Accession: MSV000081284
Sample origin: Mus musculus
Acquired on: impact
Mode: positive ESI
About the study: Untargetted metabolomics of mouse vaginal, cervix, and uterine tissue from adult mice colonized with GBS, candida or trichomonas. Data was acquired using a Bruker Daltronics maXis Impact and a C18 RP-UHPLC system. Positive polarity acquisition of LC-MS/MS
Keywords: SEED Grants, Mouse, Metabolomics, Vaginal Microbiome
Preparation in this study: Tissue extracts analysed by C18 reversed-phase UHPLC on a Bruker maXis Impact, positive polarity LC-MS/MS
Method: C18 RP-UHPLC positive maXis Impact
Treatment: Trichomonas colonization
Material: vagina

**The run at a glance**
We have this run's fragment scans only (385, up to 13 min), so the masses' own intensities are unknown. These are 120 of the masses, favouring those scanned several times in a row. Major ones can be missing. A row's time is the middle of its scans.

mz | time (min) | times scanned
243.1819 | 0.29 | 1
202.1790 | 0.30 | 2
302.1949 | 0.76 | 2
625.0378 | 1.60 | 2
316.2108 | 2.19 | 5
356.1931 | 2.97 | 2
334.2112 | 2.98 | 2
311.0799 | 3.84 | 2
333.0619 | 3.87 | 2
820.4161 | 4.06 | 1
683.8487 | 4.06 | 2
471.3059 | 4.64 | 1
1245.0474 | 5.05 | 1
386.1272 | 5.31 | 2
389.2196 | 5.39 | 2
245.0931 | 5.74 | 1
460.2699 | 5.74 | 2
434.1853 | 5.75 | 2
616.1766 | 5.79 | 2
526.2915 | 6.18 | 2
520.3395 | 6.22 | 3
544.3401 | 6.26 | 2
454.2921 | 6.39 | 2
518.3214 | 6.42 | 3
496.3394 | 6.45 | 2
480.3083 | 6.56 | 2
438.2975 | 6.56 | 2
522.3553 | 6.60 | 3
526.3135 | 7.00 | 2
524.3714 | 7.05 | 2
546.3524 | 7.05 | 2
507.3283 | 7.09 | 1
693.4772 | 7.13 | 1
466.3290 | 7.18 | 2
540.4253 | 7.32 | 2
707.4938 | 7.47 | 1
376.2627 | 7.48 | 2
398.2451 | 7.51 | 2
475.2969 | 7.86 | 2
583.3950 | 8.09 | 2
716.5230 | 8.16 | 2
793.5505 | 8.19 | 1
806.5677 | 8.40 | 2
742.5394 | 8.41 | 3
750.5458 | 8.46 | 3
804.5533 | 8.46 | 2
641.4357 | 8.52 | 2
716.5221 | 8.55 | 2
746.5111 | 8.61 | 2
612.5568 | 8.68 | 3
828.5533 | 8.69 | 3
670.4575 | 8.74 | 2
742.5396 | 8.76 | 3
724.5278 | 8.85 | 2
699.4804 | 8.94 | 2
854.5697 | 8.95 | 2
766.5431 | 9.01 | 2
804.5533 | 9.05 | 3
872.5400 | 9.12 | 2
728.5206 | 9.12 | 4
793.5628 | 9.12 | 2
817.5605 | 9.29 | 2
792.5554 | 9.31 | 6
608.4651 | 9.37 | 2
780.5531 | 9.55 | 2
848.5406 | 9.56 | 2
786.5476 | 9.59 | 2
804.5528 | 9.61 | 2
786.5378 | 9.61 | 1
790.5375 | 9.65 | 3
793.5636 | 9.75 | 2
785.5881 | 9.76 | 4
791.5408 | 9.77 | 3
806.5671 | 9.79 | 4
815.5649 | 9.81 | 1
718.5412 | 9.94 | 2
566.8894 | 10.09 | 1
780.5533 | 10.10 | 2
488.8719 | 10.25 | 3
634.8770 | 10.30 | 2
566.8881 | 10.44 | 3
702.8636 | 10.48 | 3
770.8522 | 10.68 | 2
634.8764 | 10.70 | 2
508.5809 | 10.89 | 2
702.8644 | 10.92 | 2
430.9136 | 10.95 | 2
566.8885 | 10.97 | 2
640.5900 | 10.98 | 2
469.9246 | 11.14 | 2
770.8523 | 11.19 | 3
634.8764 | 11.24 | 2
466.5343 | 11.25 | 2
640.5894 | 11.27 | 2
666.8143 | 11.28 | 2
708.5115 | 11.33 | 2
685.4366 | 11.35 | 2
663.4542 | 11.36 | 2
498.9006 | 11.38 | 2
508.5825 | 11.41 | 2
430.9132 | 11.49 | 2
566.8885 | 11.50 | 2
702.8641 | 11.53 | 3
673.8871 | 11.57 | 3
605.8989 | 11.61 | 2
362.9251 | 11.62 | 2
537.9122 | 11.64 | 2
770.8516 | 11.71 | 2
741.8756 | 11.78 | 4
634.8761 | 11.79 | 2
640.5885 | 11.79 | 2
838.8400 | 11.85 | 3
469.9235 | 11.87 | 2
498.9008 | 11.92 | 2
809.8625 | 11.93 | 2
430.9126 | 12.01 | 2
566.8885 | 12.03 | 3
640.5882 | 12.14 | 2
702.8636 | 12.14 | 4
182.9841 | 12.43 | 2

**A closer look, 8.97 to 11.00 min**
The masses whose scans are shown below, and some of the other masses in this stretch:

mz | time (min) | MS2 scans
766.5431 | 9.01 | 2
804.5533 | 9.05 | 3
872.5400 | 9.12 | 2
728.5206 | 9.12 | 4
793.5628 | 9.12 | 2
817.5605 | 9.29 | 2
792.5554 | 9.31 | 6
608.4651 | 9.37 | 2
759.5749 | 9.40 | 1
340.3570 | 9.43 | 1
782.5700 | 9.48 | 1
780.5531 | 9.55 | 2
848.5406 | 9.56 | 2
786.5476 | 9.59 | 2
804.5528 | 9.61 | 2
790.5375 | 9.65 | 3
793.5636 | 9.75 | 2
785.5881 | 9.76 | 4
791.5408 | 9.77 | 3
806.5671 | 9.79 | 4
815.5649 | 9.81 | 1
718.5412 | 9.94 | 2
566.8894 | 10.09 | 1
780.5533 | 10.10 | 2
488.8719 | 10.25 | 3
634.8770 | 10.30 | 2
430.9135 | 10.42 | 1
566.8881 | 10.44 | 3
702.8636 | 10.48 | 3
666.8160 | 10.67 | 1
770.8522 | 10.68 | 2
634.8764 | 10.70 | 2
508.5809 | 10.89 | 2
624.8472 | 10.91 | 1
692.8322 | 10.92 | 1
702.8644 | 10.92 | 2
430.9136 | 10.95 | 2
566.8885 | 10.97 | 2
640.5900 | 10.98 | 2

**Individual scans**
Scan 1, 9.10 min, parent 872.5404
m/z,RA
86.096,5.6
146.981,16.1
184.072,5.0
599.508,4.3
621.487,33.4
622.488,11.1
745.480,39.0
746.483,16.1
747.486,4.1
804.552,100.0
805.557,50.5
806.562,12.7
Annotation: Best ion formula, uncertain: C47H80NNaO10P+. This ion alone may not settle the call.
Peaks: 86.096: C5H12N+ | 146.981: C2H5NaO4P+ | 621.487: C41H65O4+ | 805.557: C46H80NO8P+•

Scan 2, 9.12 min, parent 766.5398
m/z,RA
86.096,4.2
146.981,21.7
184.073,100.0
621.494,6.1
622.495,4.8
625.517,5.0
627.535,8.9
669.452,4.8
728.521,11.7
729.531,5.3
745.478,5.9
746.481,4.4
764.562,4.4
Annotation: C43H77NO8P+; most likely C43H76NO8P as [M+H]+. No structure assigned. Class: Glycerophospholipids.
Peaks: 86.096: C5H12N+ | 622.495: C37H69NO4P+ (loss of C6H8O4) | 625.517: C41H69O4+ (loss of C2H8NO4P) | 627.535: C41H71O4+ (loss of C2H6NO4P) | 728.521: C40H75NO8P+ (loss of C3H2)

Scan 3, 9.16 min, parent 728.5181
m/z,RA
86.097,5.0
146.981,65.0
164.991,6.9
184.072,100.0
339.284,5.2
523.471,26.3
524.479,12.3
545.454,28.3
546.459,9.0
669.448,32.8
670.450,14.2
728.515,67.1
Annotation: Best ion formula, uncertain: C38H76NNaO8P+. Class: Glycerophospholipids.
Peaks: 86.097: C5H12N+ | 146.981: C2H5NaO4P+ | 164.991: C2H7NaO5P+ | 523.471: C33H63O4+ | 669.448: C35H67NaO8P+ (loss of C3H9N) | 728.515: C38H76NNaO8P+ (precursor)

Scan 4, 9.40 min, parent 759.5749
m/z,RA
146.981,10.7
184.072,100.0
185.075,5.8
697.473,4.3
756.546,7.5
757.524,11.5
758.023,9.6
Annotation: Likely the lipid PC 34:2 (C42H80NO8P, [M+H]+). The selected precursor is its M+1 isotope peak.

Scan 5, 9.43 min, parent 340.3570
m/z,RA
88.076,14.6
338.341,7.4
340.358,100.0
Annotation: C22H46NO+; most likely C22H45NO as [M+H]+. No structure assigned. A better scan would help confirm this.
Peaks: 88.076: C4H10NO+ | 340.358: C22H46NO+ (precursor)
Candidates for C22H45NO [M+H]+, with the chance of each: N-octadecylbutanamide, CCCCCCCCCCCCCCCCCCNC(=O)CCC 0.32 | 4-octadecylmorpholine, CCCCCCCCCCCCCCCCCCN1CCOCC1 0.04 | Docosanamide, CCCCCCCCCCCCCCCCCCCCCC(N)=O 0.03 | 2-methyl-N-octadecylpropanamide, CCCCCCCCCCCCCCCCCCNC(=O)C(C)C 0.03 | not listed 0.58

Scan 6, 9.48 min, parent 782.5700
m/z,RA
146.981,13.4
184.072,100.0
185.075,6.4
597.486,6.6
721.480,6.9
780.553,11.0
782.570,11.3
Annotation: Best ion formula, uncertain: C44H81NO8P+. Class: Glycerophospholipids.

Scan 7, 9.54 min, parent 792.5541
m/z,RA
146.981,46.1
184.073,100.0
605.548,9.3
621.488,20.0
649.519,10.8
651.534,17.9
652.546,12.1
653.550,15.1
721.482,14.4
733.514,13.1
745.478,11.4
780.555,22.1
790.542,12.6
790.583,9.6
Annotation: Best ion formula, uncertain: C45H79NO8P+.
Peaks: 605.548: C39H73O4+ (loss of C6H6NO4P) | 621.488: C41H65O4+ | 649.519: C43H69O4+ | 651.534: C43H71O4+ (loss of C2H8NO4P) | 653.550: C43H73O4+ (loss of C2H6NO4P) | 733.514: C43H74O7P+ (loss of C2H5NO)

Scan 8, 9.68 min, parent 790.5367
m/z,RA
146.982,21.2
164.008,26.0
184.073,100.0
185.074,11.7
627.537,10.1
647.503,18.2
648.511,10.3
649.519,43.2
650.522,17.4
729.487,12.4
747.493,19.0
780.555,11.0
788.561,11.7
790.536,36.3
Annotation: Best ion formula, uncertain: C45H77NO8P+. Class: Glycerophospholipids. A better scan would help confirm this.
Peaks: 627.537: C44H69NO+• | 647.503: C43H67O4+ | 648.511: C39H71NO4P+ (loss of C6H6O4) | 649.519: C43H69O4+ (loss of C2H8NO4P) | 729.487: C43H70O7P+ (loss of C2H7NO) | 747.493: C43H72O8P+ (loss of C2H5N) | 790.536: C45H77NO8P+ (precursor)

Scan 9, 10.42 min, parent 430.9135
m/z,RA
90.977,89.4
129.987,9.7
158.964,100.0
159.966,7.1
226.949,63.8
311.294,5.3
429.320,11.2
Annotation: Reads as salt cluster ion.

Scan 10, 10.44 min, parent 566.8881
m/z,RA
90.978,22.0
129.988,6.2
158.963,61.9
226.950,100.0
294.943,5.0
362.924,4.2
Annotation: Reads as salt cluster ion.

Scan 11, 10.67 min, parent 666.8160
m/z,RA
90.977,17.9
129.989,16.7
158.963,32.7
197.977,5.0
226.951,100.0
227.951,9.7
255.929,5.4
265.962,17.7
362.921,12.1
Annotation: Reads as inorganic or metal-containing ion.

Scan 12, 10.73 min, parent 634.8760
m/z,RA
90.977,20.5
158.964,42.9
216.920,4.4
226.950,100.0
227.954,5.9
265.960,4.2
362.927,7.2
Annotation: Reads as salt cluster ion.

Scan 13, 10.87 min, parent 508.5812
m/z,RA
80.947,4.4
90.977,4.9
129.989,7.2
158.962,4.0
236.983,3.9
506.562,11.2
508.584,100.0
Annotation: Reads as inorganic or metal-containing ion.

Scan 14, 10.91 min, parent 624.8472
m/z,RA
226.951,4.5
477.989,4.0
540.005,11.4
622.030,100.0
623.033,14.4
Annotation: Reads as inorganic or metal-containing ion. A better scan would help confirm this.

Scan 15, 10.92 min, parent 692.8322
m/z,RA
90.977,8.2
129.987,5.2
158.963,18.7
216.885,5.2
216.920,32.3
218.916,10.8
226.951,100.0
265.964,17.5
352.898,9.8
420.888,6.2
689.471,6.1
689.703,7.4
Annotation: Reads as inorganic or metal-containing ion.

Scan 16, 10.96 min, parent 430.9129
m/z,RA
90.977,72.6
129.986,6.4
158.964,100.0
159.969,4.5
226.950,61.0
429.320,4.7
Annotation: Reads as salt cluster ion.

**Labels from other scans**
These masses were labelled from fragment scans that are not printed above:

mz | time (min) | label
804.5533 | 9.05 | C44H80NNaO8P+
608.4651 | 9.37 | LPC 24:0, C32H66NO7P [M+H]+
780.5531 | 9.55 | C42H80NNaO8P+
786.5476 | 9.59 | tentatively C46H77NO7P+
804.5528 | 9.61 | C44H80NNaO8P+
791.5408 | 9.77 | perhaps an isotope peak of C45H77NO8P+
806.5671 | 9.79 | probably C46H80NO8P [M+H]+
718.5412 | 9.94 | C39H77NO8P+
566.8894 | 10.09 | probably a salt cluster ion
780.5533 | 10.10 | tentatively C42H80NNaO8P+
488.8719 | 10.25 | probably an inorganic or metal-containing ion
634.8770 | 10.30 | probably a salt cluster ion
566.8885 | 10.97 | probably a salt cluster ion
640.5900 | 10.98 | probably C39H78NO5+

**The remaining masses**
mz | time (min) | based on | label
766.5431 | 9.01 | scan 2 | probably C43H76NO8P [M+H]+
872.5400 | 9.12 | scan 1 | tentatively C47H80NNaO10P+
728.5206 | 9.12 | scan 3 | tentatively C38H76NNaO8P+
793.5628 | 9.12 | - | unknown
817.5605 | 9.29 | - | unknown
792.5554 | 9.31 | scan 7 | tentatively C45H79NO8P+
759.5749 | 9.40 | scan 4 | perhaps an isotope peak of C42H81NO8P+
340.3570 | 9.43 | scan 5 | probably C22H45NO [M+H]+
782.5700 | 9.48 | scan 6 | tentatively C44H81NO8P+
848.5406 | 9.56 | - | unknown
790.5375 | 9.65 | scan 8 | tentatively C45H77NO8P+
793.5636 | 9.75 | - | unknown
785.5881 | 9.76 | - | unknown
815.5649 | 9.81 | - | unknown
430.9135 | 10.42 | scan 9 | probably a salt cluster ion
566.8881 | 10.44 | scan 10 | probably a salt cluster ion
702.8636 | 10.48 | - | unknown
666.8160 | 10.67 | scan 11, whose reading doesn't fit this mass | unknown
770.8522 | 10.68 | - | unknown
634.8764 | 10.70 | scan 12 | probably a salt cluster ion
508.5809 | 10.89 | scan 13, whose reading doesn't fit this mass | unknown
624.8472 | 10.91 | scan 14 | probably an inorganic or metal-containing ion
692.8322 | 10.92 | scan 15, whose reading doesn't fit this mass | unknown
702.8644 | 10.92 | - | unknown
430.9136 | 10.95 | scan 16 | probably a salt cluster ion